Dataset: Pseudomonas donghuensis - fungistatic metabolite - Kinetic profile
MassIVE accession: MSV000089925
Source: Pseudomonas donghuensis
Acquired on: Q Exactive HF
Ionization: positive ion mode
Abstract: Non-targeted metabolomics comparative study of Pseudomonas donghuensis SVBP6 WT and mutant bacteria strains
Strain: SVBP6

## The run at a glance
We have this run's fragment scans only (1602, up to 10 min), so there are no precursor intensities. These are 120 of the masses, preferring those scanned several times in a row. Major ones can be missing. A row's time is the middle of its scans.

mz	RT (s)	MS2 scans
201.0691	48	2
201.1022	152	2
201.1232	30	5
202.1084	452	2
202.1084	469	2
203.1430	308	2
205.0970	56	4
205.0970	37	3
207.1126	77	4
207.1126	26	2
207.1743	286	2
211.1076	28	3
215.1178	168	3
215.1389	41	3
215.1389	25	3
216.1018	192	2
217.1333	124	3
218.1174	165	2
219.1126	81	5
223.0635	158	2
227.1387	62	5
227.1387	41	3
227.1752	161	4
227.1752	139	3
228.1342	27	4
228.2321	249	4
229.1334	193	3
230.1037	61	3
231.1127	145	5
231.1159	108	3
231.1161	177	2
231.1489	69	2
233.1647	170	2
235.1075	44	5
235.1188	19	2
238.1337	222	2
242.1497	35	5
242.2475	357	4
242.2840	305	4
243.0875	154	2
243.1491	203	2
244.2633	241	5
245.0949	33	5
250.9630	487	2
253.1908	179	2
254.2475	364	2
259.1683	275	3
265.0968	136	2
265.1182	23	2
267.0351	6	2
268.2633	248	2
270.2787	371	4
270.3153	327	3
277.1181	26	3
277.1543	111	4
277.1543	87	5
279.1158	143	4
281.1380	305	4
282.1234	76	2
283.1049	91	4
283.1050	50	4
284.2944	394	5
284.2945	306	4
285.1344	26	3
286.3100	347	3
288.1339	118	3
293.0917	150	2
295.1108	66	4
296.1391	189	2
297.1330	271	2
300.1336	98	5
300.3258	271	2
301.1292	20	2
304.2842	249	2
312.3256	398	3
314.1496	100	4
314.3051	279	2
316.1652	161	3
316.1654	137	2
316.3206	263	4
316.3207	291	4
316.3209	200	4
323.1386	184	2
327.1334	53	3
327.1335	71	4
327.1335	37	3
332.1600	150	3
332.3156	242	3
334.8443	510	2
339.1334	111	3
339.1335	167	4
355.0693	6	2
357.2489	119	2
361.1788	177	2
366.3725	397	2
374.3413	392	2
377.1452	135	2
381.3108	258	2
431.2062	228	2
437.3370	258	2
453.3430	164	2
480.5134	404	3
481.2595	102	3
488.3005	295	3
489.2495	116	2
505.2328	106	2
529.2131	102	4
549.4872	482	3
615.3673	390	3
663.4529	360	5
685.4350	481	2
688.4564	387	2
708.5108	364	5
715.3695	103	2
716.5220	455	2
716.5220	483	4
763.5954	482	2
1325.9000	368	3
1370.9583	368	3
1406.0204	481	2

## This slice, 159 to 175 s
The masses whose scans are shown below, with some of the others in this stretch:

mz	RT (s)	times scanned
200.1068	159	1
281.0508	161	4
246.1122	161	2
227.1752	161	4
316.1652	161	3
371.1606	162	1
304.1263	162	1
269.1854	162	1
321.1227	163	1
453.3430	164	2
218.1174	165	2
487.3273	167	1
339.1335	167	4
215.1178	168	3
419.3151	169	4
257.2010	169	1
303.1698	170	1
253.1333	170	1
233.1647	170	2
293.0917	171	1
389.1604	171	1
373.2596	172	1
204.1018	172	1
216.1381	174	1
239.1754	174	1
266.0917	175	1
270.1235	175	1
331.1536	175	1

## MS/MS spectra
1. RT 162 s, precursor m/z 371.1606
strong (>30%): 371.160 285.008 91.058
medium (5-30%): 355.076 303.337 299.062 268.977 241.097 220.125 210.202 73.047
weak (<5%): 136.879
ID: Reads as siloxane background ion.

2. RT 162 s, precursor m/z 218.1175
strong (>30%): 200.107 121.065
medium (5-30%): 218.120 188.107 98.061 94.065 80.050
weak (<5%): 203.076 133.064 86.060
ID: Ion C13H16NO2+, likely [M+H]+ of C13H15NO2; structure open.
Peaks:
- 218.120: C13H16NO2+ precursor
- 200.107: C13H14NO+ loss of H2O
- 188.107: C12H14NO+ loss of CH2O
- 133.064: C9H9O+ loss of C4H7NO
- 121.065: C8H9O+ loss of C5H7NO
- 98.061: C5H8NO+
- 94.065: C6H8N+
- 86.060: C4H8NO+
- 80.050: C5H6N+
Structure candidates for C13H15NO2 [M+H]+, most likely first:
- OCc1cccn1CCc1ccc(O)cc1 (in silico) (0.14)
- [4-[[3-(hydroxymethyl)pyrrol-1-yl]methyl]phenyl]methanol, OCc1ccc(Cn2ccc(CO)c2)cc1 (0.05)
- other (0.81)

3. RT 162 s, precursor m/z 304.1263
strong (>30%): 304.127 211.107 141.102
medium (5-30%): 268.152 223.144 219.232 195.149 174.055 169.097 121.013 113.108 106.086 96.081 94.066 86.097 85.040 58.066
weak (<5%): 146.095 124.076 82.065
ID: Small ions: 169.097 C8H13N2O2+, 141.102 C7H13N2O+, 113.108 C6H13N2+, 106.086 C4H12NO2+, 96.081 C6H10N+, 94.066 C6H8N+, 86.097 C5H12N+, 85.040 C3H5N2O+, 58.066 C3H8N+. No formula scored well. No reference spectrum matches.

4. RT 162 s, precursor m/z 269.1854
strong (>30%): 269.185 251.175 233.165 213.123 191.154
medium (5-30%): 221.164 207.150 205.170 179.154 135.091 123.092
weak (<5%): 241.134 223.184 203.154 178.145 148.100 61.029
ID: Ion C14H25N2O3+, likely [M+H]+ of C14H24N2O3; structure open. Likely class: Diazines.
Peaks:
- 269.185: C14H25N2O3+ precursor
- 251.175: C14H23N2O2+ loss of H2O
- 233.165: C14H21N2O+ loss of 2 H2O
- 221.164: C13H21N2O+ loss of CH4O2
- 213.123: C10H17N2O3+ loss of C4H8
- 207.150: C12H19N2O+ loss of C2H6O2
- 205.170: C13H21N2+ loss of CH2O2 + H2O
- 203.154: C13H19N2+
- 191.154: C12H19N2+ loss of C2H6O3
- 179.154: C11H19N2+ loss of C3H6O3
- 135.091: C8H11N2+
- 123.092: C7H11N2+
- 61.029: C2H5O2+

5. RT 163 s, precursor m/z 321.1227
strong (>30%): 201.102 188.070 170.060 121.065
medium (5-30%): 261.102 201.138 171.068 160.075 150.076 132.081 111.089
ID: Ion formula probably C19H17N2O3+. This ion alone may not settle the call.
Peaks:
- 261.102: C17H13N2O+ loss of C2H4O2
- 201.102: C12H13N2O+
- 188.070: C11H10NO2+
- 170.060: C11H8NO+
- 160.075: C10H10NO+
- 132.081: C9H10N+
- 121.065: C8H9O+

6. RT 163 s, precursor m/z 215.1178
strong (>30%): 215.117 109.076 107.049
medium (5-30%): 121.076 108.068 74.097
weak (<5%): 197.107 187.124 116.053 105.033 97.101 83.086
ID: Ion C13H15N2O+, likely [M+H]+ of C13H14N2O; structure open.
Peaks:
- 215.117: C13H15N2O+ precursor
- 197.107: C13H13N2+ loss of H2O
- 187.124: C12H15N2+ loss of CO
- 121.076: C7H9N2+ loss of C6H6O
- 109.076: C6H9N2+
- 108.068: C6H8N2+•
- 107.049: C7H7O+
- 105.033: C7H5O+
- 83.086: C6H11+
Structure candidates for C13H14N2O [M+H]+, most likely first:
- 2-[(4-aminoanilino)methyl]phenol, Nc1ccc(NCc2ccccc2O)cc1 (0.24)
- other (0.76)

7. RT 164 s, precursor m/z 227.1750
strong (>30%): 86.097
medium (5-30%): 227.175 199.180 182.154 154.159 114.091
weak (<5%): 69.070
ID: Ion formula C12H23N2O2+; adduct and structure open. Likely class: Carboxylic acids and derivatives.
Peaks:
- 227.175: C12H23N2O2+ precursor
- 199.180: C11H23N2O+ loss of CO
- 182.154: C11H20NO+ loss of CH3NO
- 154.159: C10H20N+ loss of C2H3NO2
- 114.091: C6H12NO+
- 86.097: C5H12N+
- 69.070: C5H9+

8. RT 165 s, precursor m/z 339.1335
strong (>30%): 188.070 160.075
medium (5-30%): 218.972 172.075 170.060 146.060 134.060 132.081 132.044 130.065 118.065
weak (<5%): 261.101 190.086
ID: Ion C19H19N2O4+, likely [M+H]+ of C19H18N2O4; structure open.
Peaks:
- 190.086: C11H12NO2+
- 188.070: C11H10NO2+
- 172.075: C11H10NO+
- 170.060: C11H8NO+
- 160.075: C10H10NO+
- 146.060: C9H8NO+
- 134.060: C8H8NO+
- 132.081: C9H10N+
- 132.044: C8H6NO+
- 130.065: C9H8N+
- 118.065: C8H8N+

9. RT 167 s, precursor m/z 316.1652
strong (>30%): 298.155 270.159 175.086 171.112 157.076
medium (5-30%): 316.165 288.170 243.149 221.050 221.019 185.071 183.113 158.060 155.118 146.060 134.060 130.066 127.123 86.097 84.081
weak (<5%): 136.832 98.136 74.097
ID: C17H21N3O3, [M+H]+, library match (level 2). SMILES CC(C)CC1NC(=O)C2CC3(O)c4ccccc4NC3N2C1=O Stereochemistry is not determined.
Peaks:
- 316.165: C17H22N3O3+ precursor
- 298.155: C17H20N3O2+ loss of H2O
- 288.170: C16H22N3O2+ loss of CO
- 243.149: C15H19N2O+ loss of C2H3NO2
- 185.071: C11H9N2O+
- 183.113: C9H15N2O2+
- 175.086: C10H11N2O+
- 171.112: C8H15N2O2+
- 158.060: C10H8NO+
- 157.076: C10H9N2+
- 155.118: C8H15N2O+
- 146.060: C9H8NO+
- 134.060: C8H8NO+
- 130.066: C9H8N+
- 127.123: C7H15N2+
- 86.097: C5H12N+
- 84.081: C5H10N+

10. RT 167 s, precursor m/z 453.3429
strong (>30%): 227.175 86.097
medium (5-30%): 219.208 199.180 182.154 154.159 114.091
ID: Ion formula C24H45N4O4+; adduct and structure open. Likely class: Carboxylic acids and derivatives.
Peaks:
- 227.175: C12H23N2O2+
- 199.180: C11H23N2O+
- 182.154: C11H20NO+
- 154.159: C10H20N+
- 114.091: C6H12NO+
- 86.097: C5H12N+

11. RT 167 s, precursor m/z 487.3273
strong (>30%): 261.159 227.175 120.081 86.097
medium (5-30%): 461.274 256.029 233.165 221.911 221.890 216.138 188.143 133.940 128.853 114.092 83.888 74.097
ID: Small ions: 120.081 C8H10N+, 86.097 C5H12N+, 74.097 C4H12N+. Tentative formulas, best first: C27H43N4O4+ 0.34. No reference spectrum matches.

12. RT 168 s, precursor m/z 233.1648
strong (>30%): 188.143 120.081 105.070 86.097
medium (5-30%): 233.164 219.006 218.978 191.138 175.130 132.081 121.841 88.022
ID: Ion formula C14H21N2O+; adduct and structure open. Likely class: Carboxylic acids and derivatives.
Peaks:
- 233.164: C14H21N2O+ precursor
- 188.143: C13H18N+ loss of CH3NO
- 132.081: C9H10N+
- 120.081: C8H10N+
- 105.070: C8H9+
- 86.097: C5H12N+

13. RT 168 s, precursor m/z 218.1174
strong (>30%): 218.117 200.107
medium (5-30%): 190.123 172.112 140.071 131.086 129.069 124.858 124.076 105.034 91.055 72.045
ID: Ion C13H16NO2+, likely [M+H]+ of C13H15NO2; structure open.
Peaks:
- 218.117: C13H16NO2+ precursor
- 200.107: C13H14NO+ loss of H2O
- 190.123: C12H16NO+ loss of CO
- 172.112: C12H14N+ loss of CH2O2
- 140.071: C7H10NO2+ loss of C6H6
- 131.086: C10H11+ loss of C3H5NO2
- 129.069: C10H9+ loss of C3H7NO2
- 124.076: C7H10NO+ loss of C6H6O
- 105.034: C7H5O+
- 91.055: C7H7+
- 72.045: C3H6NO+

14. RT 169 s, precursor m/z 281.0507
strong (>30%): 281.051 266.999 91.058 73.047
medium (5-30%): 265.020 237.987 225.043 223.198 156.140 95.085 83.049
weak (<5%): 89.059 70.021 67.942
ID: Reads as siloxane background ion.

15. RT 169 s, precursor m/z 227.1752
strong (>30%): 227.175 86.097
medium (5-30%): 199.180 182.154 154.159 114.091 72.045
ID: Ion formula C12H23N2O2+; adduct and structure open. Likely class: Carboxylic acids and derivatives.
Peaks:
- 227.175: C12H23N2O2+ precursor
- 199.180: C11H23N2O+ loss of CO
- 182.154: C11H20NO+ loss of CH3NO
- 154.159: C10H20N+ loss of C2H3NO2
- 114.091: C6H12NO+
- 86.097: C5H12N+
- 72.045: C3H6NO+

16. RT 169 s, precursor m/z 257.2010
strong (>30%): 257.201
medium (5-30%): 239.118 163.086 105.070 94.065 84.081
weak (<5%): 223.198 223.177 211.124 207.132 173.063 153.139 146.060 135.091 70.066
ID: Ion C17H25N2+, likely [M+H]+ of C17H24N2; structure open.
Peaks:
- 257.201: C17H25N2+ precursor
- 153.139: C9H17N2+
- 135.091: C8H11N2+
- 105.070: C8H9+
- 94.065: C6H8N+
- 84.081: C5H10N+
- 70.066: C4H8N+

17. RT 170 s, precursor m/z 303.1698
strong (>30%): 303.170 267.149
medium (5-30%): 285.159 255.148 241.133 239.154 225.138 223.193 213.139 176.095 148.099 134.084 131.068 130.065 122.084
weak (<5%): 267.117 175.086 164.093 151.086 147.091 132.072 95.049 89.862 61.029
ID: Ion C17H23N2O3+, likely [M+H]+ of C17H22N2O3; structure open.
Peaks:
- 303.170: C17H23N2O3+ precursor
- 285.159: C17H21N2O2+ loss of H2O
- 267.149: C17H19N2O+ loss of 2 H2O
- 241.133: C15H17N2O+ loss of C2H6O2
- 239.154: C16H19N2+ loss of CH2O2 + H2O
- 225.138: C15H17N2+ loss of C2H6O3
- 213.139: C14H17N2+ loss of C3H6O3
- 176.095: C10H12N2O+•
- 175.086: C10H11N2O+
- 151.086: C8H11N2O+
- 148.099: C9H12N2+•
- 147.091: C9H11N2+
- 134.084: C8H10N2+•
- 130.065: C9H8N+
- 122.084: C7H10N2+•
- 95.049: C6H7O+
- 61.029: C2H5O2+

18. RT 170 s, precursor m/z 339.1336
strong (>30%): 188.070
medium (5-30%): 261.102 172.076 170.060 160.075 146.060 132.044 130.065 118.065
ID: Ion C19H19N2O4+, likely [M+H]+ of C19H18N2O4; structure open.
Peaks:
- 261.102: C17H13N2O+ loss of C2H6O3
- 188.070: C11H10NO2+
- 172.076: C11H10NO+
- 170.060: C11H8NO+
- 160.075: C10H10NO+
- 146.060: C9H8NO+
- 132.044: C8H6NO+
- 130.065: C9H8N+
- 118.065: C8H8N+

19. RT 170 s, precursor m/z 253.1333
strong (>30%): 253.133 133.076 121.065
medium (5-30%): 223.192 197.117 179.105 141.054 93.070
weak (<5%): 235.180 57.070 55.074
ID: Ion C16H17N2O+, likely [M+H]+ of C16H16N2O; structure open.
Peaks:
- 253.133: C16H17N2O+ precursor
- 133.076: C8H9N2+
- 121.065: C8H9O+
- 93.070: C7H9+
- 57.070: C4H9+

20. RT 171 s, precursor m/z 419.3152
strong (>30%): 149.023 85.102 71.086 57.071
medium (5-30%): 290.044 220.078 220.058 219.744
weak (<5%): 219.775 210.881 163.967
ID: Ion C26H43O4+, likely [M+H]+ of C26H42O4; structure open. Likely class: Benzene and substituted derivatives.
Peaks:
- 149.023: C8H5O3+
- 85.102: C6H13+
- 71.086: C5H11+
- 57.071: C4H9+

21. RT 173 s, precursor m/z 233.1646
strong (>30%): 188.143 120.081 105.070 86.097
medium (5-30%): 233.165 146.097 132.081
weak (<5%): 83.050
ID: Ion formula C14H21N2O+; adduct and structure open. Likely class: Carboxylic acids and derivatives.
Peaks:
- 233.165: C14H21N2O+ precursor
- 188.143: C13H18N+ loss of CH3NO
- 146.097: C10H12N+ loss of C4H9NO
- 132.081: C9H10N+
- 120.081: C8H10N+
- 105.070: C8H9+
- 86.097: C5H12N+
- 83.050: C5H7O+

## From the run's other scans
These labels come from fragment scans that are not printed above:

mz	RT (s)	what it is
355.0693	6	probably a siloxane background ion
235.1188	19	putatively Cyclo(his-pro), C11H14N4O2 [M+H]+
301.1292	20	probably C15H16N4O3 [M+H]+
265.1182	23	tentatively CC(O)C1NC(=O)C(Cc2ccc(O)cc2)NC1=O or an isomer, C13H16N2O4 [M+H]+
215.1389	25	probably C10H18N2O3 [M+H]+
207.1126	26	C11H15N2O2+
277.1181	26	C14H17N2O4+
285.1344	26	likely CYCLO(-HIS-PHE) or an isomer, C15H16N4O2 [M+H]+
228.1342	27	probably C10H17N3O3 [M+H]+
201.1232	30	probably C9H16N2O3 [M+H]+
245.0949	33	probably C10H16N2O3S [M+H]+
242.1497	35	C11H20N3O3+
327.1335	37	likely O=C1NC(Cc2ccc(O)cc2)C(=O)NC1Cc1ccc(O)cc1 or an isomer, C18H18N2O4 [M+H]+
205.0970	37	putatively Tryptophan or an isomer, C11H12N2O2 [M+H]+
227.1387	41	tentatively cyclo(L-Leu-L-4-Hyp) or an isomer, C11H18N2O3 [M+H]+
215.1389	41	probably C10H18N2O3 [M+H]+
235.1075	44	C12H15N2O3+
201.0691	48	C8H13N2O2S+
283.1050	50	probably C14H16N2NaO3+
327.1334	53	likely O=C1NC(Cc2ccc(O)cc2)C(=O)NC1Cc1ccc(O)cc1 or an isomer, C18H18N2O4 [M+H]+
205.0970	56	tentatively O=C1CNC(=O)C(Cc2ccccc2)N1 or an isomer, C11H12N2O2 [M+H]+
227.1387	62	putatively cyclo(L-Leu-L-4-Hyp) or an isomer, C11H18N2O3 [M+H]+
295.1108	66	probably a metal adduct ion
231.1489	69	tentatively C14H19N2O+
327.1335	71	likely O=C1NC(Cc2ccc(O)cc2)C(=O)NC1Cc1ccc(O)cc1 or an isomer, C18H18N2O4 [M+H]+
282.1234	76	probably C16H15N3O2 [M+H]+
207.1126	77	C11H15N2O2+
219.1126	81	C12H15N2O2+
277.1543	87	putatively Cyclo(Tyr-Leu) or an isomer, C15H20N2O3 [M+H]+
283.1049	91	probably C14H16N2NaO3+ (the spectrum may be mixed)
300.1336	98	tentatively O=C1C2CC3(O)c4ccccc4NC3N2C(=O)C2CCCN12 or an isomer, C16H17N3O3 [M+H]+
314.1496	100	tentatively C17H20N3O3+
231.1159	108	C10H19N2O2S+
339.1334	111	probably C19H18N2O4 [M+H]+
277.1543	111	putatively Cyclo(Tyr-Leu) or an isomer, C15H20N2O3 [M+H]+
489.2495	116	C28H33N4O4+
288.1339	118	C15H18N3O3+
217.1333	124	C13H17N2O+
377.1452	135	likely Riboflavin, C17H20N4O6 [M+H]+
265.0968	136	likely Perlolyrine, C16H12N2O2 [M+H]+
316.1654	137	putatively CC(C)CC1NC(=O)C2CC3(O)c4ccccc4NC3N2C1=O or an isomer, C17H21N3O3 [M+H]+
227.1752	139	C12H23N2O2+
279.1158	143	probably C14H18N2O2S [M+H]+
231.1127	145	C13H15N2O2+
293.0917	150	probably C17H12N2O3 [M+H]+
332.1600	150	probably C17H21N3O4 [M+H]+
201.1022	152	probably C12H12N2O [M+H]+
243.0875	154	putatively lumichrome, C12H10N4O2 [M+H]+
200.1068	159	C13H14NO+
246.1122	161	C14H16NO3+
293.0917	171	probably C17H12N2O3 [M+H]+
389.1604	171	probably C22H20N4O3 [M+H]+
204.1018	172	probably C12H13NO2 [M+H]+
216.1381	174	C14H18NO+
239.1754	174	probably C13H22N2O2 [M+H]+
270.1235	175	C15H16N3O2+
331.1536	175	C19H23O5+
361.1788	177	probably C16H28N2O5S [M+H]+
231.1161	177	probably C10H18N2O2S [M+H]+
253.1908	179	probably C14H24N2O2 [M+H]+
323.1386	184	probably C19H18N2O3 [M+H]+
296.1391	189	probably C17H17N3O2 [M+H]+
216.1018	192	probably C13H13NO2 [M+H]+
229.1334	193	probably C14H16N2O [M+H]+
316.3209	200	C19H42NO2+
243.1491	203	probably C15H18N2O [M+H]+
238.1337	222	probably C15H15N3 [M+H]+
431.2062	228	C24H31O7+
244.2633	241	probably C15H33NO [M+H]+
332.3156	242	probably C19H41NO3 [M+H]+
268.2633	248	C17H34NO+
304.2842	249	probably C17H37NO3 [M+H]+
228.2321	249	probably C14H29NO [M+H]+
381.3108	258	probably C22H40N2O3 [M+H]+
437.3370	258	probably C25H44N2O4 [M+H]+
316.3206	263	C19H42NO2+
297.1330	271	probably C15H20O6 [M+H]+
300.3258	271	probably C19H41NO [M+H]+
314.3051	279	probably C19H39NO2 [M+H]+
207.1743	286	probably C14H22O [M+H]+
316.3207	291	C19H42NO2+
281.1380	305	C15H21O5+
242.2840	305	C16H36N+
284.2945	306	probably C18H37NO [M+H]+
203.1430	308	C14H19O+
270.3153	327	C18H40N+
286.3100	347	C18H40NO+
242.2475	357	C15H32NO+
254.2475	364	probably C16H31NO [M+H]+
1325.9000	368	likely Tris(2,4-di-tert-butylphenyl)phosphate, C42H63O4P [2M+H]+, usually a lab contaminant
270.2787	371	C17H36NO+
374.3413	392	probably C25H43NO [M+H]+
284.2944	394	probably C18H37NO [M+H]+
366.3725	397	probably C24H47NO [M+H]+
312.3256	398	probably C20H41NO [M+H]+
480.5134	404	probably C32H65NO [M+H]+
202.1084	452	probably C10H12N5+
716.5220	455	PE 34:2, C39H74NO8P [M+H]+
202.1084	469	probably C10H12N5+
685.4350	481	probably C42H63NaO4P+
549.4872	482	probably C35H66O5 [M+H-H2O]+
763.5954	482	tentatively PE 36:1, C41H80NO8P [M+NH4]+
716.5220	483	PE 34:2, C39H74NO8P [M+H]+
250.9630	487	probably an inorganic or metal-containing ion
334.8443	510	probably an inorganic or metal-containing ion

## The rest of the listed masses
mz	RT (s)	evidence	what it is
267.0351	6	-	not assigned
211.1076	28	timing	probably [M+H-NH3]+ of the molecule that gives 228.1342 (C10H17N3O3)
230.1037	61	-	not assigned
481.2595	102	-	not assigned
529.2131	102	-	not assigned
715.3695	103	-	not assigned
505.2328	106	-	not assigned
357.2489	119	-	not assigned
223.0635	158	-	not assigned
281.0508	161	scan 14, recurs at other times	probably a siloxane background ion (perhaps background, or a peak's tail)
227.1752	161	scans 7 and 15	C12H23N2O2+
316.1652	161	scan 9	putatively CC(C)CC1NC(=O)C2CC3(O)c4ccccc4NC3N2C1=O or an isomer, C17H21N3O3 [M+H]+
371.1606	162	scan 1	probably a siloxane background ion
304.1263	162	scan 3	not assigned
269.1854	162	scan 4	probably C14H24N2O3 [M+H]+
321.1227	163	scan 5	tentatively C19H17N2O3+
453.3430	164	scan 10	C24H45N4O4+
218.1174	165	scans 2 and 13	probably C13H15NO2 [M+H]+
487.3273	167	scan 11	not assigned
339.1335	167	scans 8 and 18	probably C19H18N2O4 [M+H]+
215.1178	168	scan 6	probably C13H14N2O [M+H]+
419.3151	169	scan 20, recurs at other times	probably C26H42O4 [M+H]+ (perhaps background, or a peak's tail)
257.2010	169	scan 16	probably C17H24N2 [M+H]+
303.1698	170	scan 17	probably C17H22N2O3 [M+H]+
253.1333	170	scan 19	probably C16H16N2O [M+H]+
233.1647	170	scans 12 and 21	C14H21N2O+
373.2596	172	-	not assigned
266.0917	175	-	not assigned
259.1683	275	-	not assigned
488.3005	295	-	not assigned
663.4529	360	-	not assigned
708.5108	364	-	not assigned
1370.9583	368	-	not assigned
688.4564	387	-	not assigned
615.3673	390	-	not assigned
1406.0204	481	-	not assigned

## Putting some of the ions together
- At 27 s, 2 masses probably come from one molecule, C10H17N3O3: 228.1342 [M+H]+ and 211.1076 [M+H-NH3]+.